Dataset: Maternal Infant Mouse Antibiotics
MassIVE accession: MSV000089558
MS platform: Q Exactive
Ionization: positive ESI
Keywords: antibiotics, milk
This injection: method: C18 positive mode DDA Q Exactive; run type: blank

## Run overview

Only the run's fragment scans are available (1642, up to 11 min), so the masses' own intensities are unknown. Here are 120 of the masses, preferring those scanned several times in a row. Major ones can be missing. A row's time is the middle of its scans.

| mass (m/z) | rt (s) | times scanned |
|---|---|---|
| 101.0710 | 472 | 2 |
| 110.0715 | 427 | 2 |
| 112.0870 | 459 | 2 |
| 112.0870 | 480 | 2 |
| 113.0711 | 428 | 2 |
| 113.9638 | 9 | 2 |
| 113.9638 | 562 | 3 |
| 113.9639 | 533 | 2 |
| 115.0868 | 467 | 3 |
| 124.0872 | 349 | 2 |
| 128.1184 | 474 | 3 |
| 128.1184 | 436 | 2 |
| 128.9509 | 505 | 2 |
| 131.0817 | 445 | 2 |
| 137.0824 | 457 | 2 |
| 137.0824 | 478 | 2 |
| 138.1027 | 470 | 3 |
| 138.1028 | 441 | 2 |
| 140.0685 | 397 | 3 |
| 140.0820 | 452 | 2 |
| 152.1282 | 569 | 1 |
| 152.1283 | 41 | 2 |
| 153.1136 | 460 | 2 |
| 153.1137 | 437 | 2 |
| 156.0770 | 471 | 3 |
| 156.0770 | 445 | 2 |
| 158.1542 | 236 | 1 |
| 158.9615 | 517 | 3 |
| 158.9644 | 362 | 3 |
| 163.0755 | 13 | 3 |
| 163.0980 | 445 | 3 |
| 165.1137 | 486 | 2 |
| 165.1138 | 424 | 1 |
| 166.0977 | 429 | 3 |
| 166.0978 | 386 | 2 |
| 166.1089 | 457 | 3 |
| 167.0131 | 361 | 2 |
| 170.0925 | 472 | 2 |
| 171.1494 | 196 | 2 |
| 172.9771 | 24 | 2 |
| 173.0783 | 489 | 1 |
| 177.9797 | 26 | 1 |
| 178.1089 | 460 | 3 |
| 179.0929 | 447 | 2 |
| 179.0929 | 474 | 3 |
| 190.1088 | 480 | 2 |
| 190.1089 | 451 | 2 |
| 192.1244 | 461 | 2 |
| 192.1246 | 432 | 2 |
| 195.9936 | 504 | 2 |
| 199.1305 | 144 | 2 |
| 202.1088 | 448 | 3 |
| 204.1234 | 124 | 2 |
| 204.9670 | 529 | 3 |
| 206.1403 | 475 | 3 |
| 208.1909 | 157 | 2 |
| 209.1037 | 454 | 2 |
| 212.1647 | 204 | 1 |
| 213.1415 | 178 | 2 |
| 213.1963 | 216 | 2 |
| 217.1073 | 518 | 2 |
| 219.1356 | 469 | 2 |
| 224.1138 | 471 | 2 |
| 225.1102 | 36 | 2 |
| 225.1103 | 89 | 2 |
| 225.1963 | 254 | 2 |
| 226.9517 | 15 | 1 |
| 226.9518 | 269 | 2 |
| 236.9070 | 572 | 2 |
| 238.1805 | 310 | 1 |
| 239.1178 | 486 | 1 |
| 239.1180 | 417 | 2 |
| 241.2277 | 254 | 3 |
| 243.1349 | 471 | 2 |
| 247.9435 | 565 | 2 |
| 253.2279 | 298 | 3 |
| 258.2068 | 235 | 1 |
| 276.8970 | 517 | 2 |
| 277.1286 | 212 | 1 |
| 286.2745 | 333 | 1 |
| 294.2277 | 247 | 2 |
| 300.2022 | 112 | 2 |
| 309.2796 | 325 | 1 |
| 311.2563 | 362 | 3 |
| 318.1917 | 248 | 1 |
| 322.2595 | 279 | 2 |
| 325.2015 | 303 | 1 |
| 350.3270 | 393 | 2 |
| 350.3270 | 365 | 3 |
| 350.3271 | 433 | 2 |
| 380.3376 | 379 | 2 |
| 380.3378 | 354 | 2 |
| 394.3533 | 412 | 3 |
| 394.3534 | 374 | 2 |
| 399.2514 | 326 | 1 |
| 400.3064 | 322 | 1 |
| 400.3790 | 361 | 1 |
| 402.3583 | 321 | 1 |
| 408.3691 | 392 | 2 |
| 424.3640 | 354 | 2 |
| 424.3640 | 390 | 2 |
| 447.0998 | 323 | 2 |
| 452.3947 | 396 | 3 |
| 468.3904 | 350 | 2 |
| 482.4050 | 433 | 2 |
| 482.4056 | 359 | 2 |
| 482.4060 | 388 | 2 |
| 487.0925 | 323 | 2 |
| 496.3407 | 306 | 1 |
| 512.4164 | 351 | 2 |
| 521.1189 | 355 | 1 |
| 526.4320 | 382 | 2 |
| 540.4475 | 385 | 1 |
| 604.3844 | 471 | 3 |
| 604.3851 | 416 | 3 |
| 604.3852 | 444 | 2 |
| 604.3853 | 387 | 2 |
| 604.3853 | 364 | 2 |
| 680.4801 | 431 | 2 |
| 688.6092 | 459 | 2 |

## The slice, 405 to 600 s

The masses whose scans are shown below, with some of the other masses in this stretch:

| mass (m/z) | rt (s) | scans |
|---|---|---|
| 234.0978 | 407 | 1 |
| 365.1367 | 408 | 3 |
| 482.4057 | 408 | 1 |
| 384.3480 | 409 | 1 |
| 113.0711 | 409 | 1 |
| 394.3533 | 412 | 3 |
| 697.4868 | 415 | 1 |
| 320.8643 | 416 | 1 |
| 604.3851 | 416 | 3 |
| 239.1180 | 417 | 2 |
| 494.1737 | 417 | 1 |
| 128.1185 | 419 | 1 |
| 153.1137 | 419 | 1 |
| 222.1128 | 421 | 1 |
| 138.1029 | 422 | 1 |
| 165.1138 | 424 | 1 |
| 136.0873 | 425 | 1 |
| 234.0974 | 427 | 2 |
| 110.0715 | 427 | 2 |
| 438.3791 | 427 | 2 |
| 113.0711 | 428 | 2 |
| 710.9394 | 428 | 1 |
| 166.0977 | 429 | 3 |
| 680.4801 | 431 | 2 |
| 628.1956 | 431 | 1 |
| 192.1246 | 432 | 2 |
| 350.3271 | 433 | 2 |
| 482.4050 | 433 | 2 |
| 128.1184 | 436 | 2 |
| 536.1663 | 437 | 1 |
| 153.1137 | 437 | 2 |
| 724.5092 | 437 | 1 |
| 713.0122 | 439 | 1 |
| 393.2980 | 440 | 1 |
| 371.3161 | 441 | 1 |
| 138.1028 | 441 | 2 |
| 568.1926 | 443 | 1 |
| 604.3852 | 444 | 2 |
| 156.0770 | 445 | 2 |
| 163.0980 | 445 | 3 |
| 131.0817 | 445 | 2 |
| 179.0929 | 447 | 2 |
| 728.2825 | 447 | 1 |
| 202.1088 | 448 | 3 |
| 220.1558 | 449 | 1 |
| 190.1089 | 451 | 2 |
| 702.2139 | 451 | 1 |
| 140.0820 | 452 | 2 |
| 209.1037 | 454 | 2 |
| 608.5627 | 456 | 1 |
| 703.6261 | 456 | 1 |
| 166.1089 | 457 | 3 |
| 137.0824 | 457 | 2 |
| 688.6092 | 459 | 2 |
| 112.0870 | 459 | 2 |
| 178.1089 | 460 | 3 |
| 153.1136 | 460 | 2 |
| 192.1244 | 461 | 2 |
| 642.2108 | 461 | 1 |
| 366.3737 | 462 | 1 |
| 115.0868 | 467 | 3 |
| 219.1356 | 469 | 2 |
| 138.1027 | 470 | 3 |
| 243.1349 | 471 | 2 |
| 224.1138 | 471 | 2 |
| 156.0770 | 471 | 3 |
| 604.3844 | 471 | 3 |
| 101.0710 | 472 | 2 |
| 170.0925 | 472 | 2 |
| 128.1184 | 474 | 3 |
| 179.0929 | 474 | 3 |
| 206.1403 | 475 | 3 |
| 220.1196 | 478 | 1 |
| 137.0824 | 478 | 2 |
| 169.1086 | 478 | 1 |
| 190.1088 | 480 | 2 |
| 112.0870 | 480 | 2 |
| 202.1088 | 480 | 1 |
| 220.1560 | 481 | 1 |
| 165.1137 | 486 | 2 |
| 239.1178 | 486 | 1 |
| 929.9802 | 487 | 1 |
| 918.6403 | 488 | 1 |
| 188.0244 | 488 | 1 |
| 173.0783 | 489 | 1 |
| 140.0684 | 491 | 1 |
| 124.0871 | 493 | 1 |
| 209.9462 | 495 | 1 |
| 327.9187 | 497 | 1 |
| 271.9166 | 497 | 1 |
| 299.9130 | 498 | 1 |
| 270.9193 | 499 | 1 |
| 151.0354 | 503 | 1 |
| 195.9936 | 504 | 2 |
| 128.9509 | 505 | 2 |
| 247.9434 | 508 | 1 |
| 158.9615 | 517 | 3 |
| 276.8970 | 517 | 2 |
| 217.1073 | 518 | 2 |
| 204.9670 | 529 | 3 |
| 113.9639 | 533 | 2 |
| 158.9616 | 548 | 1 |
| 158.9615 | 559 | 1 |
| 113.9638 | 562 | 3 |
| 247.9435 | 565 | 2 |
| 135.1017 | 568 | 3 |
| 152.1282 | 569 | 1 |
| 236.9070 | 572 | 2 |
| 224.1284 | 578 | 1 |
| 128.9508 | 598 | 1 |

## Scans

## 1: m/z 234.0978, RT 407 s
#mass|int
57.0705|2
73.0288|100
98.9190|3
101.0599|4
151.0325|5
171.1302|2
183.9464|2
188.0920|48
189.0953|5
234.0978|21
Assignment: Composition C9H16NO6+; not identified further. Confidence 0.99. Likely class: Carboxylic acids and derivatives.
Structure candidates for C9H15NO6 [M+H]+, most likely first:
  0.42 2-[bis(2-formyloxyethyl)amino]ethyl formate, O=COCCN(CCOC=O)CCOC=O
  0.05 3-[bis(2-formyloxyethyl)amino]propanoic acid, O=COCCN(CCOC=O)CCC(=O)O
  0.04 3-[bis(2-carboxyethyl)amino]propanoic acid, O=C(O)CCN(CCC(=O)O)CCC(=O)O
  0.49 none of these
Peaks:
  73.0288 = C3H5O2+
  101.0599 = C5H9O2+
  188.0920 = C8H14NO4+ loss of CH2O2
  234.0978 = C9H16NO6+ precursor

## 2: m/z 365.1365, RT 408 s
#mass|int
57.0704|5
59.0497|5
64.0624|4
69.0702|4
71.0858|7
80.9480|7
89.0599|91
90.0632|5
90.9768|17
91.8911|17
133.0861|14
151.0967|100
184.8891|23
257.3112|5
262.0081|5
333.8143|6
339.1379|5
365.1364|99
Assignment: Composition C20H22NaO5+; not identified further. Confidence 0.95. Likely class: Benzene and substituted derivatives. This ion alone may not settle the call.
Peaks:
  57.0704 = C4H9+
  59.0497 = C3H7O+
  69.0702 = C5H9+
  71.0858 = C5H11+
  151.0967 = C6H15O4+
  365.1364 = C20H22NaO5+ precursor

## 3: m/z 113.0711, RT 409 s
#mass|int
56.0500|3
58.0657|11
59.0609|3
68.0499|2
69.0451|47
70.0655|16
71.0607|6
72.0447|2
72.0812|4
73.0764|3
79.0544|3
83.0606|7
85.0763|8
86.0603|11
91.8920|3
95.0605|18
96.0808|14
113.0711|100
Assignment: Ion C5H9N2O+, likely [M+H]+ of C5H8N2O; structure open. Confidence 0.83.
Structure candidates for C5H8N2O [M+H]+, most likely first:
  0.14 OCCn1ccnc1
  0.86 none of these
Peaks:
  56.0500 = C3H6N+ loss of C2H3NO
  58.0657 = C3H8N+ loss of C2HNO
  59.0609 = C2H7N2+ loss of C3H2O
  68.0499 = C4H6N+ loss of CH3NO
  69.0451 = C3H5N2+ loss of C2H4O
  70.0655 = C4H8N+ loss of HNCO
  71.0607 = C3H7N2+ loss of C2H2O
  72.0447 = C3H6NO+ loss of C2H3N
  83.0606 = C4H7N2+ loss of CH2O
  85.0763 = C4H9N2+ loss of CO
  86.0603 = C4H8NO+ loss of HCN
  95.0605 = C5H7N2+ loss of H2O
  113.0711 = C5H9N2O+ precursor

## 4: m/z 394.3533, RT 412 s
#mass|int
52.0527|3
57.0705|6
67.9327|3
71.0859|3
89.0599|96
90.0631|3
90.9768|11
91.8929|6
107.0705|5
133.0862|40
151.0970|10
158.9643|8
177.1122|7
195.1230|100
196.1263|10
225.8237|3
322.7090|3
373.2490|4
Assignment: Ion C21H48NO5+, likely [M+NH4]+ of C21H44O5; structure open. Confidence 0.97. Likely class: Organooxygen compounds.
Structure candidates for C21H44O5 [M+NH4]+, most likely first:
  0.13 2-[2-[2-(2-tridecoxyethoxy)ethoxy]ethoxy]ethanol, CCCCCCCCCCCCCOCCOCCOCCOCCO
  0.06 2-[2-[2-(2-tridecan-7-yloxyethoxy)ethoxy]ethoxy]ethanol, CCCCCCC(CCCCCC)OCCOCCOCCOCCO
  0.04 CCCCCCCCCCCC(C)OCCOCCOCCOCCO (in silico)
  0.77 none of these
Peaks:
  57.0705 = C4H9+
  107.0705 = C4H11O3+
  151.0970 = C6H15O4+
  195.1230 = C8H19O5+

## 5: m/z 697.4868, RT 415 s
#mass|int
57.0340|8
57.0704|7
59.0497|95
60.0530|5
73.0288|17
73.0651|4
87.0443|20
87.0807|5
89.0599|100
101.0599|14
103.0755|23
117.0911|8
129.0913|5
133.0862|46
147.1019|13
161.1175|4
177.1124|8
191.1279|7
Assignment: Ranked ion formulas (unconfirmed): C37H70NaO10+, score 0.09. Fragments with one fitting formula: 147.1019 C7H15O3+, 133.0862 C6H13O3+, 117.0911 C6H13O2+, 103.0755 C5H11O2+, 101.0599 C5H9O2+, 89.0599 C4H9O2+, 87.0807 C5H11O+, 87.0443 C4H7O2+, 73.0288 C3H5O2+, 59.0497 C3H7O+, 57.0704 C4H9+, 57.0340 C3H5O+. Often a marker: 133.0862 (polyethylene glycol unit), 89.0599 (polyethylene glycol unit); isomers are possible.

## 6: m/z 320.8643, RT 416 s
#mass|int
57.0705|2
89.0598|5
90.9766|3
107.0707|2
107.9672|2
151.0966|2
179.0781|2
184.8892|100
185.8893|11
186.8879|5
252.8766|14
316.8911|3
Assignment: Reads as inorganic or metal-containing ion. Confidence 0.80.

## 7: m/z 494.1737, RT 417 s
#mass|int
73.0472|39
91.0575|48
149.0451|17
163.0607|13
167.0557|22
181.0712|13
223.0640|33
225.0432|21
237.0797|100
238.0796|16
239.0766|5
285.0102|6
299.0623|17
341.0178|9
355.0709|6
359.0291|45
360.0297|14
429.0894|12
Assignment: Reads as siloxane background ion. Confidence 0.95.

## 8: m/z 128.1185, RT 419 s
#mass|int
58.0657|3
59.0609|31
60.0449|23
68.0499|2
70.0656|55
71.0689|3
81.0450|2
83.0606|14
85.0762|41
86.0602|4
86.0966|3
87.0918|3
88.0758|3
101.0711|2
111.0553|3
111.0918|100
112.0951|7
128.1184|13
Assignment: Composition C6H14N3+; not identified further. Confidence 1.00.
Structure candidates for C6H13N3 [M+H]+, most likely first:
  0.10 2-(2-methyl-4,5-dihydroimidazol-1-yl)ethanamine, CC1=NCCN1CCN
  0.90 none of these
Peaks:
  59.0609 = C2H7N2+ loss of C4H7N
  70.0656 = C4H8N+ loss of C2H6N2
  83.0606 = C4H7N2+ loss of C2H7N
  85.0762 = C4H9N2+ loss of C2H5N
  111.0918 = C6H11N2+ loss of NH3
  128.1184 = C6H14N3+ precursor

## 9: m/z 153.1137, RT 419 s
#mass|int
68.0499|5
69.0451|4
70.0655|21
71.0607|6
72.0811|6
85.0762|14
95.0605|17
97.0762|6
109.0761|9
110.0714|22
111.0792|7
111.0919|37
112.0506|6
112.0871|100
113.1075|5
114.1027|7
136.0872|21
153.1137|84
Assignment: Composition C7H13N4+; not identified further. Confidence 0.98.
Peaks:
  68.0499 = C4H6N+ loss of C3H7N3
  69.0451 = C3H5N2+ loss of C4H8N2
  70.0655 = C4H8N+ loss of C3H5N3
  71.0607 = C3H7N2+ loss of C4H6N2
  72.0811 = C4H10N+ loss of C3H3N3
  85.0762 = C4H9N2+ loss of C3H4N2
  95.0605 = C5H7N2+ loss of C2H6N2
  97.0762 = C5H9N2+ loss of C2H4N2
  109.0761 = C6H9N2+ loss of CH4N2
  110.0714 = C5H8N3+ loss of C2H5N
  111.0919 = C6H11N2+ loss of CH2N2
  112.0871 = C5H10N3+ loss of C2H3N
  113.1075 = C6H13N2+ loss of CN2
  114.1027 = C5H12N3+ loss of C2HN
  136.0872 = C7H10N3+ loss of NH3
  153.1137 = C7H13N4+ precursor

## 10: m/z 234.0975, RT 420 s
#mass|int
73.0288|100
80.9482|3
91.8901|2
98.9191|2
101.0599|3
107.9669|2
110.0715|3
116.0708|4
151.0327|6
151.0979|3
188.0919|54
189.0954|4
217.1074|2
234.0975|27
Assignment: Composition C9H16NO6+; not identified further. Confidence 0.99. Likely class: Carboxylic acids and derivatives.
Structure candidates for C9H15NO6 [M+H]+, most likely first:
  0.42 2-[bis(2-formyloxyethyl)amino]ethyl formate, O=COCCN(CCOC=O)CCOC=O
  0.05 3-[bis(2-formyloxyethyl)amino]propanoic acid, O=COCCN(CCOC=O)CCC(=O)O
  0.04 3-[bis(2-carboxyethyl)amino]propanoic acid, O=C(O)CCN(CCC(=O)O)CCC(=O)O
  0.49 none of these
Peaks:
  73.0288 = C3H5O2+
  188.0919 = C8H14NO4+ loss of CH2O2
  234.0975 = C9H16NO6+ precursor

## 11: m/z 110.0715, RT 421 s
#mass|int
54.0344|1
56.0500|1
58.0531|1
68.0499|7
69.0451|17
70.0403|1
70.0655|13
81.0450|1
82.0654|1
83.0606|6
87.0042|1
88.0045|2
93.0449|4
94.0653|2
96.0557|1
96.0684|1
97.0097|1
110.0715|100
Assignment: Composition C5H8N3+; not identified further. Confidence 1.00.
Peaks:
  54.0344 = C3H4N+ loss of C2H4N2
  56.0500 = C3H6N+ loss of C2H2N2
  68.0499 = C4H6N+ loss of CH2N2
  69.0451 = C3H5N2+ loss of C2H3N
  70.0655 = C4H8N+ loss of CN2
  81.0450 = C4H5N2+ loss of CH3N
  83.0606 = C4H7N2+ loss of HCN
  93.0449 = C5H5N2+ loss of NH3
  96.0557 = C4H6N3+ loss of CH2
  110.0715 = C5H8N3+ precursor

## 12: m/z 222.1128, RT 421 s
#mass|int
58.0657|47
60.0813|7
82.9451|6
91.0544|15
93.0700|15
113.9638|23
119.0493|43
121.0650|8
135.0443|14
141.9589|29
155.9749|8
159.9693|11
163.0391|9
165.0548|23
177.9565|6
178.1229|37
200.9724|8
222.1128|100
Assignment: Composition C12H16NO3+; not identified further. Confidence 1.00.
Peaks:
  58.0657 = C3H8N+
  60.0813 = C3H10N+
  91.0544 = C7H7+
  93.0700 = C7H9+
  119.0493 = C8H7O+
  121.0650 = C8H9O+
  135.0443 = C8H7O2+ loss of C4H9NO
  163.0391 = C9H7O3+ loss of C3H9N
  165.0548 = C9H9O3+ loss of C3H7N
  178.1229 = C11H16NO+ loss of CO2
  222.1128 = C12H16NO3+ precursor

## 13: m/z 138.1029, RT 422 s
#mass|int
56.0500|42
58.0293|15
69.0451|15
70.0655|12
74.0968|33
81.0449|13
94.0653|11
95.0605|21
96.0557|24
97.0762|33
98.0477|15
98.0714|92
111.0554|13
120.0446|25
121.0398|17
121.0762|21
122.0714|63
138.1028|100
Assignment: Composition C7H12N3+; not identified further. Confidence 0.98.
Peaks:
  56.0500 = C3H6N+ loss of C4H6N2
  69.0451 = C3H5N2+ loss of C4H7N
  70.0655 = C4H8N+ loss of C3H4N2
  81.0449 = C4H5N2+ loss of C3H7N
  94.0653 = C6H8N+ loss of CH4N2
  95.0605 = C5H7N2+ loss of C2H5N
  96.0557 = C4H6N3+ loss of C3H6
  97.0762 = C5H9N2+ loss of C2H3N
  98.0714 = C4H8N3+ loss of C3H4
  121.0762 = C7H9N2+ loss of NH3
  122.0714 = C6H8N3+ loss of CH4
  138.1028 = C7H12N3+ precursor

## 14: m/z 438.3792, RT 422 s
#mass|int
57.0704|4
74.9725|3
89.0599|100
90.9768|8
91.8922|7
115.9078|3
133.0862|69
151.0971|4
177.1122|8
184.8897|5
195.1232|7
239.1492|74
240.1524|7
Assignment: Ion C23H52NO6+, likely [M+NH4]+ of C23H48O6; structure open. Confidence 0.90. Likely class: Organooxygen compounds.
Structure candidates for C23H48O6 [M+NH4]+, most likely first:
  0.13 2-[2-[2-[2-(2-tridecoxyethoxy)ethoxy]ethoxy]ethoxy]ethanol, CCCCCCCCCCCCCOCCOCCOCCOCCOCCO
  0.08 CCCCCCCCCCCC(C)OCCOCCOCCOCCOCCO (in silico)
  0.03 CCCCCCCC(CCCCC)OCCOCCOCCOCCOCCO
  0.76 none of these
Peaks:
  57.0704 = C4H9+
  151.0971 = C6H15O4+
  195.1232 = C8H19O5+
  239.1492 = C10H23O6+

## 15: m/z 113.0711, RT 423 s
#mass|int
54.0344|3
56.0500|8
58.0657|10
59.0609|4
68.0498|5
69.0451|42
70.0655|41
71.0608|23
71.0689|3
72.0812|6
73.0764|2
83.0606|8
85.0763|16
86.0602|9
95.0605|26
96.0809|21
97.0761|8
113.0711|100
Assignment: Ion C5H9N2O+, likely [M+H]+ of C5H8N2O; structure open. Confidence 0.82.
Structure candidates for C5H8N2O [M+H]+, most likely first:
  0.14 OCCn1ccnc1
  0.86 none of these
Peaks:
  54.0344 = C3H4N+ loss of C2H5NO
  56.0500 = C3H6N+ loss of C2H3NO
  58.0657 = C3H8N+ loss of C2HNO
  59.0609 = C2H7N2+ loss of C3H2O
  68.0498 = C4H6N+ loss of CH3NO
  69.0451 = C3H5N2+ loss of C2H4O
  70.0655 = C4H8N+ loss of HNCO
  71.0608 = C3H7N2+ loss of C2H2O
  83.0606 = C4H7N2+ loss of CH2O
  85.0763 = C4H9N2+ loss of CO
  86.0602 = C4H8NO+ loss of HCN
  95.0605 = C5H7N2+ loss of H2O
  113.0711 = C5H9N2O+ precursor

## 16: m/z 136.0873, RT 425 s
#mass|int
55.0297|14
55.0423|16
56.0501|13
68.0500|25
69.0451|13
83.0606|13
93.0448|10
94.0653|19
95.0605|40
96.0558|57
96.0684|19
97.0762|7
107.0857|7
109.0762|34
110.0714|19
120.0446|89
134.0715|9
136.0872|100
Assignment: Ion formula probably C7H10N3+. Confidence 0.82.
Peaks:
  55.0297 = C2H3N2+ loss of C5H7N
  56.0501 = C3H6N+ loss of C4H4N2
  68.0500 = C4H6N+ loss of C3H4N2
  69.0451 = C3H5N2+ loss of C4H5N
  83.0606 = C4H7N2+ loss of C3H3N
  93.0448 = C5H5N2+ loss of C2H5N
  94.0653 = C6H8N+ loss of CH2N2
  95.0605 = C5H7N2+ loss of C2H3N
  96.0558 = C4H6N3+ loss of C3H4
  97.0762 = C5H9N2+ loss of C2HN
  109.0762 = C6H9N2+ loss of HCN
  110.0714 = C5H8N3+ loss of C2H2
  136.0872 = C7H10N3+ precursor

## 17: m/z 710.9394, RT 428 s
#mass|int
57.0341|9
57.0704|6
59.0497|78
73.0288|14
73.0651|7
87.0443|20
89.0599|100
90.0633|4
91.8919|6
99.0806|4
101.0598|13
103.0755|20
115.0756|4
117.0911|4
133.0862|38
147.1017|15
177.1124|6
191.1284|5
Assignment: Fragments with one fitting formula: 147.1017 C7H15O3+, 133.0862 C6H13O3+, 103.0755 C5H11O2+, 101.0598 C5H9O2+, 89.0599 C4H9O2+, 87.0443 C4H7O2+, 73.0651 C4H9O+, 73.0288 C3H5O2+, 59.0497 C3H7O+, 57.0704 C4H9+, 57.0341 C3H5O+. Often a marker: 133.0862 (polyethylene glycol unit), 89.0599 (polyethylene glycol unit); isomers are possible.

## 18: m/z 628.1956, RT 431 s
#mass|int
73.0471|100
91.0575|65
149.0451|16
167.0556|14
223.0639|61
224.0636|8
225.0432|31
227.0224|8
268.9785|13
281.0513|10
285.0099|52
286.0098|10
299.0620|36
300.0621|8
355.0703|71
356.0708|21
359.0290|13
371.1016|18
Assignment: Reads as siloxane background ion. Confidence 0.95.

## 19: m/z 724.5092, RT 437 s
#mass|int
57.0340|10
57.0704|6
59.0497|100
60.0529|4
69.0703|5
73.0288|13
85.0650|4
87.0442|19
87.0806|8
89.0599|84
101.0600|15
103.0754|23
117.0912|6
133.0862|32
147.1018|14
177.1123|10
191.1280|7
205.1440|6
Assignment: Fragments with one fitting formula: 147.1018 C7H15O3+, 133.0862 C6H13O3+, 117.0912 C6H13O2+, 103.0754 C5H11O2+, 101.0600 C5H9O2+, 89.0599 C4H9O2+, 87.0806 C5H11O+, 87.0442 C4H7O2+, 73.0288 C3H5O2+, 59.0497 C3H7O+, 57.0704 C4H9+, 57.0340 C3H5O+. Often a marker: 133.0862 (polyethylene glycol unit), 89.0599 (polyethylene glycol unit); isomers are possible.

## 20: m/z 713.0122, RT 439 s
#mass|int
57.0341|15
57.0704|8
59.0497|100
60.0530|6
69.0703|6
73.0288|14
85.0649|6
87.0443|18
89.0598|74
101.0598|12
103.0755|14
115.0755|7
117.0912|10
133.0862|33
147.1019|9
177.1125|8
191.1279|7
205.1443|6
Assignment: Fragments with one fitting formula: 147.1019 C7H15O3+, 133.0862 C6H13O3+, 117.0912 C6H13O2+, 115.0755 C6H11O2+, 103.0755 C5H11O2+, 101.0598 C5H9O2+, 89.0598 C4H9O2+, 87.0443 C4H7O2+, 85.0649 C5H9O+, 73.0288 C3H5O2+, 69.0703 C5H9+, 59.0497 C3H7O+, 57.0704 C4H9+, 57.0341 C3H5O+. Often a marker: 133.0862 (polyethylene glycol unit), 89.0598 (polyethylene glycol unit); isomers are possible.

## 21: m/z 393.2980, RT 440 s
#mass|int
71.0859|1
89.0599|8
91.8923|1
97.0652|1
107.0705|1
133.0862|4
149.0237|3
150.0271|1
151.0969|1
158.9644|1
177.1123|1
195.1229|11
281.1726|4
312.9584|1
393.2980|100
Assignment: Ion formula probably C22H42NaO4+. A better scan would help confirm this. Confidence 0.78.
Peaks:
  71.0859 = C5H11+
  97.0652 = C6H9O+
  107.0705 = C4H11O3+
  151.0969 = C6H15O4+
  281.1726 = C14H26NaO4+
  393.2980 = C22H42NaO4+ precursor

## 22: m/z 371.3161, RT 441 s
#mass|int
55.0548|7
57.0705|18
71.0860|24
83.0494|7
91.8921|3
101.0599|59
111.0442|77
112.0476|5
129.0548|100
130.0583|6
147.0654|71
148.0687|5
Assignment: Di(2-ethylhexyl) adipate, C22H42O4, [M+H]+, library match (level 2). SMILES CCCCC(CC)COC(=O)CCCCC(=O)OCC(CC)CCCC No standard was run, so an isomer is possible. Class: Lipids and lipid-like molecules / Fatty Acyls.
Peaks:
  55.0548 = C4H7+
  57.0705 = C4H9+ (piece *CCCC)
  71.0860 = C5H11+
  83.0494 = C5H7O+
  101.0599 = C5H9O2+
  111.0442 = C6H7O2+
  129.0548 = C6H9O3+
  147.0654 = C6H11O4+

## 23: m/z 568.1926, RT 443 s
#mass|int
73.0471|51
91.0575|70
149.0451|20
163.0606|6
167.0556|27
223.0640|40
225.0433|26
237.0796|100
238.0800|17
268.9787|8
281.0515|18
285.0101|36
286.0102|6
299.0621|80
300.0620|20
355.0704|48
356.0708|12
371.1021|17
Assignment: Fragments with one fitting formula: 163.0606 C6H11O5+, 149.0451 C5H9O5+.

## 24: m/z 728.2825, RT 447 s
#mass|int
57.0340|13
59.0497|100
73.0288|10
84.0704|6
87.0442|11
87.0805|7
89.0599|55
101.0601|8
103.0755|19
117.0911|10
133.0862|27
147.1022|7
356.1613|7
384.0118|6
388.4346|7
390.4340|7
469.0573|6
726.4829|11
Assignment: Ranked ion formulas (unconfirmed): C39H42N3O11+, score 0.13. Fragments with one fitting formula: 147.1022 C7H15O3+, 133.0862 C6H13O3+, 117.0911 C6H13O2+, 103.0755 C5H11O2+, 101.0601 C5H9O2+, 89.0599 C4H9O2+, 87.0805 C5H11O+, 87.0442 C4H7O2+, 73.0288 C3H5O2+, 59.0497 C3H7O+, 57.0340 C3H5O+. Often a marker: 133.0862 (polyethylene glycol unit), 89.0599 (polyethylene glycol unit); isomers are possible.

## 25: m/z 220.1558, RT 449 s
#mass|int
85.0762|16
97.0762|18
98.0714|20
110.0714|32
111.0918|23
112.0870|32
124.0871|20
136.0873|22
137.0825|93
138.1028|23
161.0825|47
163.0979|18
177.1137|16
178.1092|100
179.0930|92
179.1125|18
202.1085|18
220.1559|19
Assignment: Ion formula probably C11H18N5+. Confidence 0.52.
Peaks:
  85.0762 = C4H9N2+
  97.0762 = C5H9N2+
  98.0714 = C4H8N3+
  110.0714 = C5H8N3+
  111.0918 = C6H11N2+
  112.0870 = C5H10N3+
  124.0871 = C6H10N3+ loss of C5H8N2
  136.0873 = C7H10N3+ loss of C4H8N2
  137.0825 = C6H9N4+ loss of C5H9N
  138.1028 = C7H12N3+ loss of C4H6N2
  161.0825 = C8H9N4+ loss of C3H9N
  163.0979 = C8H11N4+ loss of C3H7N
  178.1092 = C8H12N5+ loss of C3H6
  220.1559 = C11H18N5+ precursor

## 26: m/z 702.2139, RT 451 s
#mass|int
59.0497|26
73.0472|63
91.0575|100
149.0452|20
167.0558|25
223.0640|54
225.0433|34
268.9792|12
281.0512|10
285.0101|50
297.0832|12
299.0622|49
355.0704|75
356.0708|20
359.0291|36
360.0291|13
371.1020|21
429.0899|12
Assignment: Reads as siloxane background ion. Confidence 0.95.

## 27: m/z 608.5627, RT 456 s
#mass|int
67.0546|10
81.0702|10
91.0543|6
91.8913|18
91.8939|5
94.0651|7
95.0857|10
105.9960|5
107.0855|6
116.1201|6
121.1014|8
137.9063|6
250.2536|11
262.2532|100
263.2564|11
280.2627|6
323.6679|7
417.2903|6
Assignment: Tentatively the lipid Cer 38:2;O3 (C38H73NO4, [M+H]+). Confidence 0.84.
Peaks:
  67.0546 = C5H7+
  81.0702 = C6H9+
  91.0543 = C7H7+
  94.0651 = C6H8N+
  95.0857 = C7H11+
  107.0855 = C8H11+
  121.1014 = C9H13+
  250.2536 = C17H32N+
  262.2532 = C18H32N+

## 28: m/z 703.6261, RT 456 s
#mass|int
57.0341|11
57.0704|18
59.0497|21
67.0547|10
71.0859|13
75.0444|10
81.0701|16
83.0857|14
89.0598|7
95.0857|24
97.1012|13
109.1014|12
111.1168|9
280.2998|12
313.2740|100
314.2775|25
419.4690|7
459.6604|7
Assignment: Ranked ion formulas (unconfirmed): C45H83O5+, score 0.26. Fragments with one fitting formula: 111.1168 C8H15+, 109.1014 C8H13+, 97.1012 C7H13+, 95.0857 C7H11+, 89.0598 C4H9O2+, 83.0857 C6H11+, 81.0701 C6H9+, 75.0444 C3H7O2+, 71.0859 C5H11+, 67.0547 C5H7+, 59.0497 C3H7O+, 57.0704 C4H9+, 57.0341 C3H5O+.

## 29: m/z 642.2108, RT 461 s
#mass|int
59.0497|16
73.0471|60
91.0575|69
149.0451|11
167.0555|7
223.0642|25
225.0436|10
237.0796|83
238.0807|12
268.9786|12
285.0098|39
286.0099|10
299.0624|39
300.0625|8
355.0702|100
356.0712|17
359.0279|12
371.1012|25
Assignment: Reads as siloxane background ion. Confidence 0.95.

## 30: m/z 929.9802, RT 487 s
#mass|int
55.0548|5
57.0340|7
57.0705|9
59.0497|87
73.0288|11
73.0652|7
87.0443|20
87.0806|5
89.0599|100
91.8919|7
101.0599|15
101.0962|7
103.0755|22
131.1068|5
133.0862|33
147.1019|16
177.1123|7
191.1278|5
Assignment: Fragments with one fitting formula: 147.1019 C7H15O3+, 133.0862 C6H13O3+, 103.0755 C5H11O2+, 101.0962 C6H13O+, 101.0599 C5H9O2+, 89.0599 C4H9O2+, 87.0806 C5H11O+, 87.0443 C4H7O2+, 73.0652 C4H9O+, 73.0288 C3H5O2+, 59.0497 C3H7O+, 57.0705 C4H9+, 57.0340 C3H5O+. Often a marker: 133.0862 (polyethylene glycol unit), 89.0599 (polyethylene glycol unit); isomers are possible.

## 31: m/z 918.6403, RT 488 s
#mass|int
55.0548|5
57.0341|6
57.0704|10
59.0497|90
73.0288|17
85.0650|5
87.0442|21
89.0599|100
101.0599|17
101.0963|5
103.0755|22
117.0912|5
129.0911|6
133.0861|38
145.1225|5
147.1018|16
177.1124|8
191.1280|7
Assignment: Fragments with one fitting formula: 147.1018 C7H15O3+, 133.0861 C6H13O3+, 129.0911 C7H13O2+, 117.0912 C6H13O2+, 103.0755 C5H11O2+, 101.0963 C6H13O+, 101.0599 C5H9O2+, 89.0599 C4H9O2+, 87.0442 C4H7O2+, 85.0650 C5H9O+, 73.0288 C3H5O2+, 59.0497 C3H7O+, 57.0704 C4H9+, 57.0341 C3H5O+. Often a marker: 133.0861 (polyethylene glycol unit), 89.0599 (polyethylene glycol unit); isomers are possible.

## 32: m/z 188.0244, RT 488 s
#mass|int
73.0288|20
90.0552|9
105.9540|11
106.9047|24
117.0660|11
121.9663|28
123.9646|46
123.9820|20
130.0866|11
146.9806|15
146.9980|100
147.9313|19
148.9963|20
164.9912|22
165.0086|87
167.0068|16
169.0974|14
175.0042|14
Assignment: Fragments with one fitting formula: 90.0552 C3H8NO2+, 73.0288 C3H5O2+.

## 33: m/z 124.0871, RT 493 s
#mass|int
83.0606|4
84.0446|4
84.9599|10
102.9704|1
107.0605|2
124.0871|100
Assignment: Composition C6H10N3+; not identified further. May be an in-source fragment.

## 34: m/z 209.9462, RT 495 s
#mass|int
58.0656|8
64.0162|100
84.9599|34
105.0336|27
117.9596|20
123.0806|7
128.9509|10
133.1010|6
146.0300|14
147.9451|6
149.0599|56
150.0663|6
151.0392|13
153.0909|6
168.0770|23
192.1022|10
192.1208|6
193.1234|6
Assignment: Not annotated.

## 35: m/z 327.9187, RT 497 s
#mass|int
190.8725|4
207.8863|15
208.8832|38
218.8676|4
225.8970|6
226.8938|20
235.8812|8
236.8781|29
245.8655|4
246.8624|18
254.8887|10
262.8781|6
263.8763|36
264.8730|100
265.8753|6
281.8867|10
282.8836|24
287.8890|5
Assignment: Reads as inorganic or metal-containing ion. Confidence 0.80.

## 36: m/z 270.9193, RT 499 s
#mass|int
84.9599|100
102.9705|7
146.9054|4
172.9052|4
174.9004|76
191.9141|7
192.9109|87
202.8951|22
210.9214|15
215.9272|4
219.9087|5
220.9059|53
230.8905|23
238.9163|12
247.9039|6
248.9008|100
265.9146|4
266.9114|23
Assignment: Reads as inorganic or metal-containing ion. Confidence 0.80.

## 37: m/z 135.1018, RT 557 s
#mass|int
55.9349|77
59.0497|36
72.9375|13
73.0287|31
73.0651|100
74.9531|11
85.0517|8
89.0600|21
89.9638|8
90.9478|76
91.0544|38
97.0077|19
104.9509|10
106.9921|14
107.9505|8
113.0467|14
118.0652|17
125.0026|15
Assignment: Ion C6H15O3+, likely [M+H]+ of C6H14O3; structure open. Some main peaks are unassigned, so the spectrum may be mixed.

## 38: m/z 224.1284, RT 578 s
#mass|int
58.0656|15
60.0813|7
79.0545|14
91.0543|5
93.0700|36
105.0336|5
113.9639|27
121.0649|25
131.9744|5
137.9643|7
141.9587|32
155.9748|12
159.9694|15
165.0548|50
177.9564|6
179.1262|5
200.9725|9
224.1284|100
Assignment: Ion formula probably C12H18NO3+. Confidence 0.85.
Peaks:
  58.0656 = C3H8N+
  60.0813 = C3H10N+
  79.0545 = C6H7+
  91.0543 = C7H7+
  93.0700 = C7H9+
  105.0336 = C7H5O+
  121.0649 = C8H9O+
  165.0548 = C9H9O3+ loss of C3H9N
  224.1284 = C12H18NO3+ precursor

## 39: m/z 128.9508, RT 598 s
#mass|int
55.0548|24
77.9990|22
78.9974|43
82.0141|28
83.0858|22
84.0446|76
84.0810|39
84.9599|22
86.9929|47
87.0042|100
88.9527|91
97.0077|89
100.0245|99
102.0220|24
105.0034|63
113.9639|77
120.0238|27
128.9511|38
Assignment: Precursor loses CO2 to 84.9599.

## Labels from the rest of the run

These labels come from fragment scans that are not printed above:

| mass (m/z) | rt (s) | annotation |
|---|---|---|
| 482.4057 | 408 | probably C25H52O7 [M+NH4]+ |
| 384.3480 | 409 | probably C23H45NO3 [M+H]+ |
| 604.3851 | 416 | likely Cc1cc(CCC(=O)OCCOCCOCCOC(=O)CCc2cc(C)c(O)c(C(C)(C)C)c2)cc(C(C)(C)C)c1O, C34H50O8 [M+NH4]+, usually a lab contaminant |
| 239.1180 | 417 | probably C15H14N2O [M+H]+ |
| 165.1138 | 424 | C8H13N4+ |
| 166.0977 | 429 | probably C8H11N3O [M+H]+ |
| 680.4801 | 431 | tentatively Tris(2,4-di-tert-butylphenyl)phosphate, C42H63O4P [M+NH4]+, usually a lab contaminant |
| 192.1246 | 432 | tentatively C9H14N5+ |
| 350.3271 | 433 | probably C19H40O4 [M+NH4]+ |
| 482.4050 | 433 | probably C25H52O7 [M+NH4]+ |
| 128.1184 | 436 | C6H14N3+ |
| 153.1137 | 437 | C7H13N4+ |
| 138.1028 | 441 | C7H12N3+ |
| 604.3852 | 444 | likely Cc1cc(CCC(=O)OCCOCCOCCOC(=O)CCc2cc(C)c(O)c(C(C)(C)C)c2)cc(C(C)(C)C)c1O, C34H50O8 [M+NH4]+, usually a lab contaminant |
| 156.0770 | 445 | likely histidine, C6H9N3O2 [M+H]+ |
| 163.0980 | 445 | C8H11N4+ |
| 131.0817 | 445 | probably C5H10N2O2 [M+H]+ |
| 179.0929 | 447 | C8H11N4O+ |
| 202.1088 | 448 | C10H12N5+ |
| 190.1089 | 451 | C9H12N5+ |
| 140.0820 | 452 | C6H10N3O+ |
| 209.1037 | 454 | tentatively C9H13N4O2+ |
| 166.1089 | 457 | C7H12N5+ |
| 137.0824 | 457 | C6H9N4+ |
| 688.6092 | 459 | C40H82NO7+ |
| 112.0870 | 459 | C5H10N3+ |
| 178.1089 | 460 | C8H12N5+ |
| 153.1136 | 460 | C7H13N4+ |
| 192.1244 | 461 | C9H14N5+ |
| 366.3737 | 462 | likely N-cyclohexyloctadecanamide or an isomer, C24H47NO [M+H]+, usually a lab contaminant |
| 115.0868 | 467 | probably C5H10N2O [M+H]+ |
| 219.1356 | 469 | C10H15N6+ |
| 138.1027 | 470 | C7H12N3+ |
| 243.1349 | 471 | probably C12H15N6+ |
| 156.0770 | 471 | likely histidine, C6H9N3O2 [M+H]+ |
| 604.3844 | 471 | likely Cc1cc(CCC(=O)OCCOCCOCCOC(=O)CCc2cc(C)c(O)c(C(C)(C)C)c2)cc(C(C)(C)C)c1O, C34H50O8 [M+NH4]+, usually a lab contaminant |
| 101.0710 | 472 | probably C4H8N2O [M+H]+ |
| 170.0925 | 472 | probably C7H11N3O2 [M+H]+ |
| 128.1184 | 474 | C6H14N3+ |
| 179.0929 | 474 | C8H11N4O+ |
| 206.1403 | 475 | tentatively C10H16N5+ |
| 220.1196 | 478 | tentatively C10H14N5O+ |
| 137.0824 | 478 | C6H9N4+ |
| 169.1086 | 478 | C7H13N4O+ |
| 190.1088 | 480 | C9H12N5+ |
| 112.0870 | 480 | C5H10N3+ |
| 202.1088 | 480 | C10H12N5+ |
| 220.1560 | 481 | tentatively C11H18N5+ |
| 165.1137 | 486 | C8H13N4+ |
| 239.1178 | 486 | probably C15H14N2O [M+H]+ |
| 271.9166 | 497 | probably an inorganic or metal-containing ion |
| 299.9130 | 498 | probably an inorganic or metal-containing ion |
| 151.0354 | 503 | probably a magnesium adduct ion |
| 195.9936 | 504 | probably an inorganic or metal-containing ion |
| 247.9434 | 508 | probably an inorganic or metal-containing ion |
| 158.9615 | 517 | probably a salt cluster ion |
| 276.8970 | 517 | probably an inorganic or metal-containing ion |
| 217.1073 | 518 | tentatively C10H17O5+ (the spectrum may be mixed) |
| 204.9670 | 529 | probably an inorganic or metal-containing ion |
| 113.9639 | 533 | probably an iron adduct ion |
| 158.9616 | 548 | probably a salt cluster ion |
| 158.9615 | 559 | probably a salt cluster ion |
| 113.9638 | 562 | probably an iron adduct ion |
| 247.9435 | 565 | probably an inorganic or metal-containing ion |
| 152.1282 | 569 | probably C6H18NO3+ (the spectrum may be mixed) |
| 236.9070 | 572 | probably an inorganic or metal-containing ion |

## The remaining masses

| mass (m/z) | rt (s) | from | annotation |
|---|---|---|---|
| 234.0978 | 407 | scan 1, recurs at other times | C9H16NO6+ (perhaps background, or a peak's tail) |
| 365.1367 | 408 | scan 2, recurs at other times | probably C20H22NaO5+ (perhaps background, or a peak's tail) |
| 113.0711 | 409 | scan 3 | probably C5H8N2O [M+H]+ |
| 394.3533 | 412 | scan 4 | probably C21H44O5 [M+NH4]+ |
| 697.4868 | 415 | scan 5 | unlabelled |
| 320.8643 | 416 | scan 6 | probably an inorganic or metal-containing ion |
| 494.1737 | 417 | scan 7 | probably a siloxane background ion |
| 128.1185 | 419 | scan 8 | C6H14N3+ |
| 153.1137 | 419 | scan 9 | C7H13N4+ |
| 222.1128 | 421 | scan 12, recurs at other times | C12H16NO3+ (perhaps background, or a peak's tail) |
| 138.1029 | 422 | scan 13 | C7H12N3+ |
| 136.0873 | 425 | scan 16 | tentatively C7H10N3+ |
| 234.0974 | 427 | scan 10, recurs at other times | C9H16NO6+ (perhaps background, or a peak's tail) |
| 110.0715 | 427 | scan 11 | C5H8N3+ |
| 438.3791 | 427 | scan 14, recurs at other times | probably C23H48O6 [M+NH4]+ (perhaps background, or a peak's tail) |
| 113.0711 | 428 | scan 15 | probably C5H8N2O [M+H]+ |
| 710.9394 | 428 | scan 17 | unlabelled |
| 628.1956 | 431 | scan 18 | probably a siloxane background ion |
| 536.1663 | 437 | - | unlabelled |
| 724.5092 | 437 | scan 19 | unlabelled |
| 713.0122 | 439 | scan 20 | unlabelled |
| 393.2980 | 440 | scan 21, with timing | probably [M+Na]+ of the molecule that gives 371.3161 (putatively Di(2-ethylhexyl) adipate), usually a lab contaminant |
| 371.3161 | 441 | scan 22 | putatively Di(2-ethylhexyl) adipate, C22H42O4 [M+H]+, usually a lab contaminant |
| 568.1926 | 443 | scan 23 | unlabelled |
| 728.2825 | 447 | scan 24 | unlabelled |
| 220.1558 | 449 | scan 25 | tentatively C11H18N5+ |
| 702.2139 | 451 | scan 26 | probably a siloxane background ion |
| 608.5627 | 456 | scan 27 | tentatively Cer 38:2;O3, C38H73NO4 [M+H]+ |
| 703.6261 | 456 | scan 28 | unlabelled |
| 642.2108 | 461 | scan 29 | probably a siloxane background ion |
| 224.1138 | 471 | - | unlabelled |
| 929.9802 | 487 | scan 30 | unlabelled |
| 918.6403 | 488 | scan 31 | unlabelled |
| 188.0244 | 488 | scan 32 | unlabelled |
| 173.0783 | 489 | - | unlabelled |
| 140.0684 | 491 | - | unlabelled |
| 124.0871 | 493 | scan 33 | probably C6H10N3+ |
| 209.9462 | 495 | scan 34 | unlabelled |
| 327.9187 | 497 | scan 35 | probably an inorganic or metal-containing ion |
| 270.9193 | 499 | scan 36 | probably an inorganic or metal-containing ion |
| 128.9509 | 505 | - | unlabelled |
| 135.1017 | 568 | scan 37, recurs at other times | probably C6H14O3 [M+H]+ (the spectrum may be mixed) (perhaps background, or a peak's tail) |
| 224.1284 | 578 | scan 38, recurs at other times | tentatively C12H18NO3+ (perhaps background, or a peak's tail) |
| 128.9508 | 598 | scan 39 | unlabelled |

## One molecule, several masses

- At 441 s, 2 masses probably come from one molecule, putatively Di(2-ethylhexyl) adipate (C22H42O4), usually a lab contaminant: 371.3161 [M+H]+ and 393.2980 [M+Na]+.